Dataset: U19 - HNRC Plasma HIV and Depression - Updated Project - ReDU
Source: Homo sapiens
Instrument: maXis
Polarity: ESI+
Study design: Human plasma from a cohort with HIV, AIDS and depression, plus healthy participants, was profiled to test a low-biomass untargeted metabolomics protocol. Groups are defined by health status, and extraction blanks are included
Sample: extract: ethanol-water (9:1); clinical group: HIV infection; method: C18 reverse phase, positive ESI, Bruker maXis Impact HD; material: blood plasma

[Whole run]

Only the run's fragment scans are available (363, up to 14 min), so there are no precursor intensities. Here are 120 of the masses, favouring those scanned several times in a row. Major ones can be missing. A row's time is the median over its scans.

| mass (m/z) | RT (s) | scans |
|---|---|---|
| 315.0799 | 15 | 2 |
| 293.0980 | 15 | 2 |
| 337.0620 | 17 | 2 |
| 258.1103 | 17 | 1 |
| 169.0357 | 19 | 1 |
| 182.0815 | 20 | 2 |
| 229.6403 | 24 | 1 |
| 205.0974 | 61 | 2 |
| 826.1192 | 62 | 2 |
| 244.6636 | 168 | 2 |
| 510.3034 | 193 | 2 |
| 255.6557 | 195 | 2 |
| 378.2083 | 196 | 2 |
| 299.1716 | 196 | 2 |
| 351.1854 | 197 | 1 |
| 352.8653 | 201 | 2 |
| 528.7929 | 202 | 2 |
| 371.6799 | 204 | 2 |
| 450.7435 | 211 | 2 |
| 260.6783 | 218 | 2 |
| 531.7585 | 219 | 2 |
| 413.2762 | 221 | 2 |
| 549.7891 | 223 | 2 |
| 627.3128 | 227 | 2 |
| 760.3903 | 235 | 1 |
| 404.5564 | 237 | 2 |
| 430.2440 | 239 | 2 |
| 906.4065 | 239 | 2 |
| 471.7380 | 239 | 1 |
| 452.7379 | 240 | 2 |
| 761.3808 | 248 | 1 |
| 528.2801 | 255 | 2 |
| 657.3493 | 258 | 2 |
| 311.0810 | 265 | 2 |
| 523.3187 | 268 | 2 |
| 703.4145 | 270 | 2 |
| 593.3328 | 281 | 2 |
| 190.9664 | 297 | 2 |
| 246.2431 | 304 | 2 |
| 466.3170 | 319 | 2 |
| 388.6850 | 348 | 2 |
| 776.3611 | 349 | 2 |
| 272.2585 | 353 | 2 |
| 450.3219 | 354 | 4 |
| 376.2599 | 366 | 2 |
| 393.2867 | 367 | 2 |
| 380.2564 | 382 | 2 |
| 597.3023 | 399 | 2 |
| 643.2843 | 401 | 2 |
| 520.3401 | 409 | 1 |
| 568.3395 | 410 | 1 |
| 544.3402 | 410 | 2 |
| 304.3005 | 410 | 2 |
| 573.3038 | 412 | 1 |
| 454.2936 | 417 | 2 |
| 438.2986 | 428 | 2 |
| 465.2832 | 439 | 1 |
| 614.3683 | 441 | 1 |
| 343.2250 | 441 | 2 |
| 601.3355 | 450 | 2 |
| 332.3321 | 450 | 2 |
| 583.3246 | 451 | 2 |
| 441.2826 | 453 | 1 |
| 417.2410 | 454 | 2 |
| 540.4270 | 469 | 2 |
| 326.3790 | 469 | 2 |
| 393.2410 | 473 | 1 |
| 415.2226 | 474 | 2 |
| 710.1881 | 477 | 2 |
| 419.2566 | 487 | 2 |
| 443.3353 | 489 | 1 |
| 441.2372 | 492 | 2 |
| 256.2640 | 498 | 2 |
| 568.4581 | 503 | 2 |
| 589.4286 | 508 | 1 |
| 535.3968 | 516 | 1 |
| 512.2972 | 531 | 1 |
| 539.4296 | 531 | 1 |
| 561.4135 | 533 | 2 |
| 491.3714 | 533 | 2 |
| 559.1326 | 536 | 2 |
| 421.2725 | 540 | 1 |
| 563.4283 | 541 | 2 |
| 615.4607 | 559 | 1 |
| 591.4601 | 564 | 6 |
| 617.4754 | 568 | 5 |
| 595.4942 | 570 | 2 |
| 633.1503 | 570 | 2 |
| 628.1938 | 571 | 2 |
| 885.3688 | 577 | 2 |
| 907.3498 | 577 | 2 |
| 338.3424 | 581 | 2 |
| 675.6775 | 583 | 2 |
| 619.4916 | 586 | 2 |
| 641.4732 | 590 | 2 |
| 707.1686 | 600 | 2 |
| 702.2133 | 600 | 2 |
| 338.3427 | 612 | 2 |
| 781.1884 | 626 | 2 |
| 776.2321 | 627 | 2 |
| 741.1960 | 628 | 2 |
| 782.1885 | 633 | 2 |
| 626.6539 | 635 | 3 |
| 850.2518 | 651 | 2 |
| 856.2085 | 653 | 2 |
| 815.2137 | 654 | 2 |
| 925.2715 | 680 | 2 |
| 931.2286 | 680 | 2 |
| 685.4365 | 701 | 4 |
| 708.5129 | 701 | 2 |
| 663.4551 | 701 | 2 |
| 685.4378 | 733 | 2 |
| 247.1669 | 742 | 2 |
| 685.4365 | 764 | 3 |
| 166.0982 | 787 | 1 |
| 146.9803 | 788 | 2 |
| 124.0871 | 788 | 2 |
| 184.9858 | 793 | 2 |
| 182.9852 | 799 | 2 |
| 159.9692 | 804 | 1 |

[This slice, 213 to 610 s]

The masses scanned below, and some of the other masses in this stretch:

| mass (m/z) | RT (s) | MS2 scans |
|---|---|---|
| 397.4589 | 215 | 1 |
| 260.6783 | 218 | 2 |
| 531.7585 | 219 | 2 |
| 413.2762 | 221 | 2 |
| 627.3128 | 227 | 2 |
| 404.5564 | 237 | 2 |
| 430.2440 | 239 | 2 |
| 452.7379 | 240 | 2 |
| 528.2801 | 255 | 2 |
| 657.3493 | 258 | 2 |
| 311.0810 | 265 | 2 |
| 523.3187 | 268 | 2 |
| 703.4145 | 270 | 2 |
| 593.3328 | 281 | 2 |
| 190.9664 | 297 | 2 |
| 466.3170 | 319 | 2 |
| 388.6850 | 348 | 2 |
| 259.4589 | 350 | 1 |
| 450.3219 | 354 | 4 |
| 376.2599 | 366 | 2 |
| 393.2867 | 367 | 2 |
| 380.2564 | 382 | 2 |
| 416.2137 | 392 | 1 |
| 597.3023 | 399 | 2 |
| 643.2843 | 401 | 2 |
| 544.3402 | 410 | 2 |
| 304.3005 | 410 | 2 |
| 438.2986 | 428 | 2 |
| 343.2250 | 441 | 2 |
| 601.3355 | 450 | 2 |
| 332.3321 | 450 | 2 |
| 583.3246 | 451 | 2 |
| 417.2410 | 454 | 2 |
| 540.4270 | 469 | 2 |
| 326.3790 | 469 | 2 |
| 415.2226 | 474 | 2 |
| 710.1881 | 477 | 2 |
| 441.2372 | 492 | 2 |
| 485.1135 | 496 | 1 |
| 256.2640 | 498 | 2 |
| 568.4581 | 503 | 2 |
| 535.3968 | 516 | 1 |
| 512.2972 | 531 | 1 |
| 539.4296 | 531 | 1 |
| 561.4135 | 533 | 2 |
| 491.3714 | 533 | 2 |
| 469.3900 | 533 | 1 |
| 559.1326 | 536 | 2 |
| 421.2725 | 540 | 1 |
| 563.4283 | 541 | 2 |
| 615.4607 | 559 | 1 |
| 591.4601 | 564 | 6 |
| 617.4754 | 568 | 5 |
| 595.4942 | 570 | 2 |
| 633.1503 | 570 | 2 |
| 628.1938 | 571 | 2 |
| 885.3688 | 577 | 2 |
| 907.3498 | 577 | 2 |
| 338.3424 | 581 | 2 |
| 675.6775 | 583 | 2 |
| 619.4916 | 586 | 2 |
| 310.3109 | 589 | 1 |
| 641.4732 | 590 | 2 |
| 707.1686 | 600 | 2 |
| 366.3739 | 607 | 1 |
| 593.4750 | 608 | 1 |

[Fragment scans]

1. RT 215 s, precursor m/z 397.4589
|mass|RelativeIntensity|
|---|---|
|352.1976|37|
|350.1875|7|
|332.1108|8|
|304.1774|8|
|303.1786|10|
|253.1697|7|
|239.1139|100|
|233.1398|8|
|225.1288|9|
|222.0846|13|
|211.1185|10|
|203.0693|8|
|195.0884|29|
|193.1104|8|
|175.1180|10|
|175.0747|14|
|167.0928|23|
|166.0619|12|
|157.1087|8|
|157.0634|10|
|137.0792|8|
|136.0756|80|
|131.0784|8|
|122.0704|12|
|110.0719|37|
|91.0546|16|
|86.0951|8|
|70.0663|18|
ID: Low-mass fragments fit 167.0928 C7H11N4O+, 157.1087 C6H13N4O+, 136.0756 C8H10NO+, 91.0546 C7H7+. Possible markers: 136.0756 (tyrosine immonium), 91.0546 (benzyl or tropylium).

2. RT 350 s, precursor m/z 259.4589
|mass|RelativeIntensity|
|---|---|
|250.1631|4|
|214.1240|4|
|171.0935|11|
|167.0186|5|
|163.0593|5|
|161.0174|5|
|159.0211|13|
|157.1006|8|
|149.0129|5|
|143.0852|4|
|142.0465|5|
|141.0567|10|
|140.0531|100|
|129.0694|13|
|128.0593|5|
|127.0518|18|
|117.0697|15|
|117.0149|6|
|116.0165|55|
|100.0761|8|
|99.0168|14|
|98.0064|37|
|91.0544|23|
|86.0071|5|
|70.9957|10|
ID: No confident match or formula.

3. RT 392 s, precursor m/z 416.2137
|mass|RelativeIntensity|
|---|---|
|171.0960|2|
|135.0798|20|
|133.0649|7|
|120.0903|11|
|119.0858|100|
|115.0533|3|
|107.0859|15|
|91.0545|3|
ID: Tentative composition C17H30N5O7+. The call may need more than this one scan.
Annotated peaks: m/z 135.0798 C9H11O+; m/z 133.0649 C9H9O+; m/z 119.0858 C9H11+; m/z 107.0859 C8H11+

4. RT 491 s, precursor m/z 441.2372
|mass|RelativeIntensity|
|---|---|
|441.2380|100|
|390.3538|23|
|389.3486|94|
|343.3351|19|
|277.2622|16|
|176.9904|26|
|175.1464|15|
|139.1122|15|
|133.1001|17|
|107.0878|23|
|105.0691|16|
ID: Tentative composition C21H39NaO6P+. This scan alone may not settle the call.

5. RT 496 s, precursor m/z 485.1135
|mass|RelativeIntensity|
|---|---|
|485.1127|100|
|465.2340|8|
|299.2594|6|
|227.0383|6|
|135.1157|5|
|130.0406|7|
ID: Tentative composition C23H21F3N2NaO3S+. Another ion of the same compound would help confirm this.

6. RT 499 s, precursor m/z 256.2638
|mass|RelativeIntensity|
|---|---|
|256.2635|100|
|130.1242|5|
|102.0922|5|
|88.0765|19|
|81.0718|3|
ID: [M+H]+ of C16H33NO; a weak lead is Palmitamide, CCCCCCCCCCCCCCCC(N)=O or something close to it.
Chance of each structure for C16H33NO [M+H]+: Palmitamide, CCCCCCCCCCCCCCCC(N)=O (0.38); N-dodecylbutanamide, CCCCCCCCCCCCNC(=O)CCC (0.15); 5-methyl-N-(7-methyloctyl)hexanamide, CC(C)CCCCCCNC(=O)CCCC(C)C (0.04); none of these (0.43)
Annotated peaks: m/z 256.2635 precursor; m/z 102.0922 C5H12NO+; m/z 88.0765 C4H10NO+

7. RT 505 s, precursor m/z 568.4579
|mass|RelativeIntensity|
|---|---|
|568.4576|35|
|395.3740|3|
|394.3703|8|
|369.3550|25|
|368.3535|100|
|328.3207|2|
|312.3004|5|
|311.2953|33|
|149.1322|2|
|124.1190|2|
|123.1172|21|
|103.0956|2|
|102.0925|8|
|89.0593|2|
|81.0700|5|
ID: Ion C33H62NO6+, likely [M+H]+ of C33H61NO6; structure open.
Chance of each structure for C33H61NO6 [M+H]+: CCCCCCCCCCCCCCCCCC(=O)OCCN1C(C)(C)CC(OC(=O)CCC(=O)O)CC1(C)C (in silico) (0.21); none of these (0.79)
Annotated peaks: m/z 568.4576 precursor; m/z 368.3535 C23H46NO2+; m/z 311.2953 C20H39O2+; m/z 123.1172 C9H15+; m/z 102.0925 C5H12NO+; m/z 81.0700 C6H9+

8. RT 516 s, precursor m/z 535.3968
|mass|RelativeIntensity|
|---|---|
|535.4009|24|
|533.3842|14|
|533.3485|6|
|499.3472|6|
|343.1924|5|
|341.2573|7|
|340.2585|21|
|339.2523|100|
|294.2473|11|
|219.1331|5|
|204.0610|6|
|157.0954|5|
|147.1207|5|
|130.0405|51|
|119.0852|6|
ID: Low-mass fragments fit 130.0405 C7H4N3+, 119.0852 C9H11+.

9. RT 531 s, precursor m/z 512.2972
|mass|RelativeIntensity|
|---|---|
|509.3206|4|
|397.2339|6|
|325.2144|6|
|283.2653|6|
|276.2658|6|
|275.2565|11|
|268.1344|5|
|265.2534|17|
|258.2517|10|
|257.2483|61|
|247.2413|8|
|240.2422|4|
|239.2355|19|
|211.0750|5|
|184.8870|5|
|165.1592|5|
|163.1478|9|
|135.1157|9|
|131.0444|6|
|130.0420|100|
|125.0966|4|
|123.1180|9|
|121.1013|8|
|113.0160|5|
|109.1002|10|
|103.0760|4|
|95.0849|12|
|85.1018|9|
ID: Low-mass fragments fit 163.1478 C12H19+, 121.1013 C9H13+, 85.1018 C6H13+. Formula candidates: C25H42N3O8+ 0.12.

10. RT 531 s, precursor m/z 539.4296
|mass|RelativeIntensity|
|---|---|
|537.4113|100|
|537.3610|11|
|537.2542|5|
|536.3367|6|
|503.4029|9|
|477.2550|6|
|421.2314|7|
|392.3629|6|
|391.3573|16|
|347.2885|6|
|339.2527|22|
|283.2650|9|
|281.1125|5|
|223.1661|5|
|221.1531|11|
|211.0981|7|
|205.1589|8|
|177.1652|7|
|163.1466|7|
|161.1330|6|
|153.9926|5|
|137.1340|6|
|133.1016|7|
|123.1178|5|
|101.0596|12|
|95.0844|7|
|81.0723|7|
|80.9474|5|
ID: Likely siloxane background ion. This scan alone may not settle the call.

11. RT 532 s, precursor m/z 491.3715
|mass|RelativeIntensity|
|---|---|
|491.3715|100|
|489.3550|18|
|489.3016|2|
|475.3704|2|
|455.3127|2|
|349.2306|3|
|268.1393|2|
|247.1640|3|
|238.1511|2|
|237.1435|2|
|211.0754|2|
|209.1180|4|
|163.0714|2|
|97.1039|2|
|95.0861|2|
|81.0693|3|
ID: Tentative composition C28H52NaO5+. Another ion of the same compound would help confirm this.

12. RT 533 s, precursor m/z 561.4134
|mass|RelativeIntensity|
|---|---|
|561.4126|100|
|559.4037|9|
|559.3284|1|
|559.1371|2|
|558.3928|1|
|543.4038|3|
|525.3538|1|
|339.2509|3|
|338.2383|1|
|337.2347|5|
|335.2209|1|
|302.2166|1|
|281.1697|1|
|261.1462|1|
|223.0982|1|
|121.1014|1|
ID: Precursor loses H2O to 543.4038. Low-mass fragments fit 121.1014 C9H13+.

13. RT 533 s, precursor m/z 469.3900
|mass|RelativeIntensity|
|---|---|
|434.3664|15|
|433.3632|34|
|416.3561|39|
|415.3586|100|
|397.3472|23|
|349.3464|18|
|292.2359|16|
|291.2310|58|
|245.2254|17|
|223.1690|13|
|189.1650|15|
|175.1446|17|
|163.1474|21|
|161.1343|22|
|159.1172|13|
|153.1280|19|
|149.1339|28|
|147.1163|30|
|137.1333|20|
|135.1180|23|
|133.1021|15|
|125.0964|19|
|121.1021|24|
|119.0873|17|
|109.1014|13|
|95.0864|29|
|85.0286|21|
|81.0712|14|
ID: Tentative composition C28H53O5+.
Annotated peaks: m/z 415.3586 C28H47O2+; m/z 397.3472 C28H45O+; m/z 349.3464 C24H45O+; m/z 223.1690 C14H23O2+; m/z 189.1650 C14H21+; m/z 163.1474 C12H19+; m/z 159.1172 C12H15+; m/z 153.1280 C10H17O+; m/z 147.1163 C11H15+; m/z 137.1333 C10H17+; m/z 135.1180 C10H15+; m/z 133.1021 C10H13+; m/z 125.0964 C8H13O+; m/z 121.1021 C9H13+; m/z 109.1014 C8H13+; m/z 95.0864 C7H11+; m/z 85.0286 C4H5O2+

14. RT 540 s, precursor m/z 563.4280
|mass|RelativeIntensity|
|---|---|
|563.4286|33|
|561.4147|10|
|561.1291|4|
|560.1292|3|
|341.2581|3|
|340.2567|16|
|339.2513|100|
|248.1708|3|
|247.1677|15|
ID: Tentative composition C32H60NaO6+.
Annotated peaks: m/z 563.4286 precursor; m/z 339.2513 C18H36NaO4+; m/z 247.1677 C14H24NaO2+

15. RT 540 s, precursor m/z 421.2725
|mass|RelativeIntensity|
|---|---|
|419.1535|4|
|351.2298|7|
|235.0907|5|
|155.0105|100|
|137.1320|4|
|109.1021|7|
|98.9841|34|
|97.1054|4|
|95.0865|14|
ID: Ion C21H42O6P+, likely [M+H]+ of C21H41O6P; structure open.
Annotated peaks: m/z 351.2298 C17H36O5P+; m/z 155.0105 C3H8O5P+; m/z 109.1021 C8H13+; m/z 98.9841 H4O4P+; m/z 95.0865 C7H11+

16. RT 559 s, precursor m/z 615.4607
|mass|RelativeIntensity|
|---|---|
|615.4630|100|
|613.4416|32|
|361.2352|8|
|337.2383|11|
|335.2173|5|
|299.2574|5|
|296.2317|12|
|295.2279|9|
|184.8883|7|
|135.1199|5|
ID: Tentative composition C36H64NaO6+.

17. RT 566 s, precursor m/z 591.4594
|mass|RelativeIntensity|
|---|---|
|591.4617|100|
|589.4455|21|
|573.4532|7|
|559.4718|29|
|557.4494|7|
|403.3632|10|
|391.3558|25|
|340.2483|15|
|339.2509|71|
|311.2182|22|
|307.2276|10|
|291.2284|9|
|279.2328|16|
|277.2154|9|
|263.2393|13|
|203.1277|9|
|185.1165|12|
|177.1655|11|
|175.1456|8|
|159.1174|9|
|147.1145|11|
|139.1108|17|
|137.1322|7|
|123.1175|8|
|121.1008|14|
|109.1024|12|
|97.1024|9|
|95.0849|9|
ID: Tentative composition C34H64NaO6+.
Annotated peaks: m/z 591.4617 precursor; m/z 391.3558 C24H48NaO2+; m/z 339.2509 C18H36NaO4+; m/z 307.2276 C19H31O3+; m/z 279.2328 C18H31O2+; m/z 203.1277 C10H19O4+; m/z 185.1165 C10H17O3+; m/z 159.1174 C12H15+; m/z 137.1322 C10H17+; m/z 123.1175 C9H15+; m/z 121.1008 C9H13+; m/z 95.0849 C7H11+

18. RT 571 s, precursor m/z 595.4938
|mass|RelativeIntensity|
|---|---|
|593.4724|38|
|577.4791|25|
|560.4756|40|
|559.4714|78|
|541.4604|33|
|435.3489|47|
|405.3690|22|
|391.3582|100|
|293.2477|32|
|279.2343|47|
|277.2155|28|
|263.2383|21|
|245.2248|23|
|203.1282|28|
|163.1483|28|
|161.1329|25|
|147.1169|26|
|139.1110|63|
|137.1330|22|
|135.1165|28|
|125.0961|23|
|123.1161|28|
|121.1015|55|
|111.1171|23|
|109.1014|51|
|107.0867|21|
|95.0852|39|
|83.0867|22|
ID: Ion C36H67O6+, likely [M+H]+ of C36H66O6; structure open.
Annotated peaks: m/z 559.4714 C36H63O4+; m/z 541.4604 C36H61O3+; m/z 435.3489 C27H47O4+; m/z 391.3582 C26H47O2+; m/z 293.2477 C19H33O2+; m/z 263.2383 C18H31O+; m/z 203.1282 C10H19O4+; m/z 163.1483 C12H19+; m/z 161.1329 C12H17+; m/z 147.1169 C11H15+; m/z 139.1110 C9H15O+; m/z 137.1330 C10H17+; m/z 135.1165 C10H15+; m/z 125.0961 C8H13O+; m/z 123.1161 C9H15+; m/z 121.1015 C9H13+; m/z 111.1171 C8H15+; m/z 109.1014 C8H13+; m/z 107.0867 C8H11+; m/z 95.0852 C7H11+; m/z 83.0867 C6H11+

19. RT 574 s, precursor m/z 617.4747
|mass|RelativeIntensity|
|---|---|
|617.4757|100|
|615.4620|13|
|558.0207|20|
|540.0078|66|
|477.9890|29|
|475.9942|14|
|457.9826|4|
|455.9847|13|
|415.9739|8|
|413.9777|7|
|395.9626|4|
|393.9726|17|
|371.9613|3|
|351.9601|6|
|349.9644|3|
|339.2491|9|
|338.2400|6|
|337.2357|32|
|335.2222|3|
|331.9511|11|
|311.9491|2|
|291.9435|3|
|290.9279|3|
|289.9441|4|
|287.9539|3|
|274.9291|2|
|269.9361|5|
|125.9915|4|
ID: Comes out with scan 18, and together they fit one molecule, C36H66O6, as [M+H]+ there and [M+Na]+ here. The ion is then C36H66NaO6+.

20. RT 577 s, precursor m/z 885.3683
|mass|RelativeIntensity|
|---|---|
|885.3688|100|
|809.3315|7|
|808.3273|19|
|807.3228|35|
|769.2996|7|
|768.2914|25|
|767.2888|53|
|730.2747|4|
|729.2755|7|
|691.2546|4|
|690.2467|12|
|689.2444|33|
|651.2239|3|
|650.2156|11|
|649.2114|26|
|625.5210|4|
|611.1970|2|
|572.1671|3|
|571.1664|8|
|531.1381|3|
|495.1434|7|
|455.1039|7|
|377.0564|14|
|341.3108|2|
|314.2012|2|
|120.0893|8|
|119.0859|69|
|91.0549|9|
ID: Tentatively CC(C)(c1ccccc1)c1ccc(OP2(=O)OCC3(CO2)COP(=O)(Oc2ccc(C(C)(C)c4ccccc4)cc2C(C)(C)c2ccccc2)OC3)c(C(C)(C)c2ccccc2)c1 (C53H58O8P2, [M+H]+).
Chance of each structure for C53H58O8P2 [M+H]+: CC(C)(c1ccccc1)c1ccc(OP2(=O)OCC3(CO2)COP(=O)(Oc2ccc(C(C)(C)c4ccccc4)cc2C(C)(C)c2ccccc2)OC3)c(C(C)(C)c2ccccc2)c1 (0.55); none of these (0.45)
Annotated peaks: m/z 885.3688 precursor; m/z 808.3273 C47H54O8P2+•; m/z 807.3228 C47H53O8P2+; m/z 769.2996 C51H47O3P2+; m/z 767.2888 C44H49O8P2+; m/z 729.2755 C41H47O8P2+; m/z 691.2546 C45H41O3P2+; m/z 649.2114 C35H39O8P2+; m/z 377.0564 C14H19O8P2+; m/z 119.0859 C9H11+; m/z 91.0549 C7H7+

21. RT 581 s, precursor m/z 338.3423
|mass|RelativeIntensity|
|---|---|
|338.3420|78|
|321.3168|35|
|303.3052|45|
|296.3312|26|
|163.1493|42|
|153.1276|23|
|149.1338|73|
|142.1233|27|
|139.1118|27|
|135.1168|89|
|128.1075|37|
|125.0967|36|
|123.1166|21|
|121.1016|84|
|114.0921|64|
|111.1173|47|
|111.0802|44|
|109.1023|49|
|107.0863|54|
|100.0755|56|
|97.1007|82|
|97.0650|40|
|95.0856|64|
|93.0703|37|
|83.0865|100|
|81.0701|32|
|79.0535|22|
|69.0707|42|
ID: Ion C22H44NO+, likely [M+H]+ of C22H43NO; structure open. Likely class: Fatty Acyls.
Annotated peaks: m/z 338.3420 precursor; m/z 321.3168 C22H41O+; m/z 303.3052 C22H39+; m/z 296.3312 C20H42N+; m/z 163.1493 C12H19+; m/z 153.1276 C10H17O+; m/z 142.1233 C8H16NO+; m/z 139.1118 C9H15O+; m/z 135.1168 C10H15+; m/z 128.1075 C7H14NO+; m/z 125.0967 C8H13O+; m/z 123.1166 C9H15+; m/z 121.1016 C9H13+; m/z 114.0921 C6H12NO+; m/z 111.1173 C8H15+; m/z 111.0802 C7H11O+; m/z 109.1023 C8H13+; m/z 107.0863 C8H11+; m/z 100.0755 C5H10NO+; m/z 97.1007 C7H13+; m/z 97.0650 C6H9O+; m/z 95.0856 C7H11+; m/z 93.0703 C7H9+; m/z 83.0865 C6H11+; m/z 81.0701 C6H9+; m/z 79.0535 C6H7+; m/z 69.0707 C5H9+

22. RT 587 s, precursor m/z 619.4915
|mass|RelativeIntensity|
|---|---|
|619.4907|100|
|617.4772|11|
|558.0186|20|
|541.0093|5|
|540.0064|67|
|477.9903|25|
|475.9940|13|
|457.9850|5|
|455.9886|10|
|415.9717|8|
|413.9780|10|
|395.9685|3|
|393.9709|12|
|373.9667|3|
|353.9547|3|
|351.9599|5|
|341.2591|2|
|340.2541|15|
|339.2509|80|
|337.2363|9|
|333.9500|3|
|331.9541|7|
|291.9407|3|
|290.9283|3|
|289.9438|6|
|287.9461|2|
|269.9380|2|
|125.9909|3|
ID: Tentative composition C36H68NaO6+. Another ion of the same compound would help confirm this.

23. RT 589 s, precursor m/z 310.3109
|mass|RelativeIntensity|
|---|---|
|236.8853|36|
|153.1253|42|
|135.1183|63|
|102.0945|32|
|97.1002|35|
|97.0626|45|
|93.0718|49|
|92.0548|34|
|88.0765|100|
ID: Tentative composition C20H40NO+. Much of the strong signal is not assigned to this ion.

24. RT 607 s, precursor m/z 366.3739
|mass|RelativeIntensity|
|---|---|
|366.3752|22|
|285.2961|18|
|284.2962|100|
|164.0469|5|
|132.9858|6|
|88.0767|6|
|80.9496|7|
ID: The ion is C24H48NO+. This scan alone may not settle the call.
Chance of each structure for C24H47NO [M+H]+: N-cyclohexyloctadecanamide, CCCCCCCCCCCCCCCCCC(=O)NC1CCCCC1 (0.14); N-(3-ethylcyclobutyl)octadecanamide, CCCCCCCCCCCCCCCCCC(=O)NC1CC(CC)C1 (0.03); none of these (0.83)
Annotated peaks: m/z 366.3752 precursor; m/z 284.2962 C18H38NO+; m/z 88.0767 C4H10NO+

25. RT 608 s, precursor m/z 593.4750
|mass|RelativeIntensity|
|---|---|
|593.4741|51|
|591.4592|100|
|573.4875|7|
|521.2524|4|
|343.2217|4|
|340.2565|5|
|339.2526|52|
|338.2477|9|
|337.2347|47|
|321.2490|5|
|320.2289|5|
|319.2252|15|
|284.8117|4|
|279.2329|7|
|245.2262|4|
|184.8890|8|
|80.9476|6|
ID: Formula candidates: C34H66NaO6+ 0.15.

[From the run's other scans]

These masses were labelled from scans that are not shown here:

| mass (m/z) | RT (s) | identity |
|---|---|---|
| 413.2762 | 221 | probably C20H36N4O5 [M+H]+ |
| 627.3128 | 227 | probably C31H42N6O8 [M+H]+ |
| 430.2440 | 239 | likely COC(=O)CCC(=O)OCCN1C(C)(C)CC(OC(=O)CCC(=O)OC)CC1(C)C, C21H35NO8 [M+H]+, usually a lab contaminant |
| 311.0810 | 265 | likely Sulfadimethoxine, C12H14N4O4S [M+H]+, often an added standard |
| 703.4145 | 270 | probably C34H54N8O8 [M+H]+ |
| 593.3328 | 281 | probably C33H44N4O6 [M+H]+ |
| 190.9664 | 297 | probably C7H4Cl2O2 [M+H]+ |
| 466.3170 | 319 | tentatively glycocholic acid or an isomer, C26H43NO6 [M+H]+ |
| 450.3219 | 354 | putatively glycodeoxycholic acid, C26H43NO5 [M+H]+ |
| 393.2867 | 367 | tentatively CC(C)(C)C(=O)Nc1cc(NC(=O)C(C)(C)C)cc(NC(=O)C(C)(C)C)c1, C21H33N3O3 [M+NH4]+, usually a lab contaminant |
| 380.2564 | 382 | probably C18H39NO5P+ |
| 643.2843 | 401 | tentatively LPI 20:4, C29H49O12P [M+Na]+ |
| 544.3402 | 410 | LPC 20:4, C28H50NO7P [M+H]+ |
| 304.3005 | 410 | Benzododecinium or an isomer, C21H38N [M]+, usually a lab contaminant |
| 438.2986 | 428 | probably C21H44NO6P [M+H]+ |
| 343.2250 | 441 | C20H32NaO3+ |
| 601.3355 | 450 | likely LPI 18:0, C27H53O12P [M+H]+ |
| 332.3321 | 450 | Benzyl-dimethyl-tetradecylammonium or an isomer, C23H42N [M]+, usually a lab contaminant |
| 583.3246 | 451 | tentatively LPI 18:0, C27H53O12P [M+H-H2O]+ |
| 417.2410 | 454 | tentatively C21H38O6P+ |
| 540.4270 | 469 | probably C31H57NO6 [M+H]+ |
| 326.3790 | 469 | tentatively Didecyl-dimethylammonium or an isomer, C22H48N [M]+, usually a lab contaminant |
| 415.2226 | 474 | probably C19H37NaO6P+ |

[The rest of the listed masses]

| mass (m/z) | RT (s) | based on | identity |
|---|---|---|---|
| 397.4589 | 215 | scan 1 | no label |
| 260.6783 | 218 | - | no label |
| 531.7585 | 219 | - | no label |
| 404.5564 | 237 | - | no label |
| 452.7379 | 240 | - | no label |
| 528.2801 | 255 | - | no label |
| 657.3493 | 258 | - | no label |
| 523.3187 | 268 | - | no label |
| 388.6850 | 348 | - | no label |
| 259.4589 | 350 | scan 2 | no label |
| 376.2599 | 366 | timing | probably [M+H]+ of the molecule that gives 393.2867 (C21H33N3O3), usually a lab contaminant |
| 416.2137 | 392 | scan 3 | tentatively C17H30N5O7+ |
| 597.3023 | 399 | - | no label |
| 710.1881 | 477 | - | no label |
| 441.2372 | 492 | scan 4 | tentatively C21H39NaO6P+ |
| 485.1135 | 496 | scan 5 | tentatively C23H21F3N2NaO3S+ |
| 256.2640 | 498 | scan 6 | tentatively Palmitamide or an isomer, C16H33NO [M+H]+, usually a lab contaminant |
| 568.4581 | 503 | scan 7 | probably C33H61NO6 [M+H]+ |
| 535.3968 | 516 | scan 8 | no label |
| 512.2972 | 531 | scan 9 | no label |
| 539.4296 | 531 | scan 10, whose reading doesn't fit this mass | no label |
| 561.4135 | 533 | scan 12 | no label |
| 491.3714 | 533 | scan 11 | tentatively C28H52NaO5+ |
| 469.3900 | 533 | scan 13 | tentatively C28H53O5+ |
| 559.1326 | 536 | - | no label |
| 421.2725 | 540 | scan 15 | probably C21H41O6P [M+H]+ |
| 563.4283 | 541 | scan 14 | tentatively C32H60NaO6+ |
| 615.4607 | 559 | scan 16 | tentatively C36H64NaO6+ |
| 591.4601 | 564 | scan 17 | tentatively C34H64NaO6+ |
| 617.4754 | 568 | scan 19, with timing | probably [M+Na]+ of the molecule that gives 595.4942 (C36H66O6) |
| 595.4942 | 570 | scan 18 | probably C36H66O6 [M+H]+ |
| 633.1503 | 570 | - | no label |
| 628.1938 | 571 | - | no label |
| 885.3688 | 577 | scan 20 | tentatively CC(C)(c1ccccc1)c1ccc(OP2(=O)OCC3(CO2)COP(=O)(Oc2ccc(C(C)(C)c4ccccc4)cc2C(C)(C)c2ccccc2)OC3)c(C(C)(C)c2ccccc2)c1, C53H58O8P2 [M+H]+, usually a lab contaminant |
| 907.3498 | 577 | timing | probably [M+Na]+ of the molecule that gives 885.3688 (C53H58O8P2), usually a lab contaminant |
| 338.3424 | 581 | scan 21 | probably C22H43NO [M+H]+ |
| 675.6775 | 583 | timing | probably [2M+H]+ of the molecule that gives 338.3424 (C22H43NO) |
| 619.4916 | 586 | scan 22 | tentatively C36H68NaO6+ |
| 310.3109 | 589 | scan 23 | tentatively C20H40NO+ (the spectrum may be mixed) |
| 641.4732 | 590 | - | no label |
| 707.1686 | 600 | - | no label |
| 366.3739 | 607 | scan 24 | probably C24H48NO+ |
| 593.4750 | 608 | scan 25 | no label |

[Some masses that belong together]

- At 367 s, 2 masses probably come from one molecule, tentatively CC(C)(C)C(=O)Nc1cc(NC(=O)C(C)(C)C)cc(NC(=O)C(C)(C)C)c1 (C21H33N3O3), usually a lab contaminant: 393.2867 [M+NH4]+ and 376.2599 [M+H]+.
- At 570 s, 2 masses probably come from one molecule, C36H66O6: 595.4942 [M+H]+ and 617.4754 [M+Na]+.
- At 577 s, 2 masses probably come from one molecule, tentatively CC(C)(c1ccccc1)c1ccc(OP2(=O)OCC3(CO2)COP(=O)(Oc2ccc(C(C)(C)c4ccccc4)cc2C(C)(C)c2ccccc2)OC3)c(C(C)(C)c2ccccc2)c1 (C53H58O8P2), usually a lab contaminant: 885.3688 [M+H]+ and 907.3498 [M+Na]+.
- At 581 s, 2 masses probably come from one molecule, C22H43NO: 338.3424 [M+H]+ and 675.6775 [2M+H]+.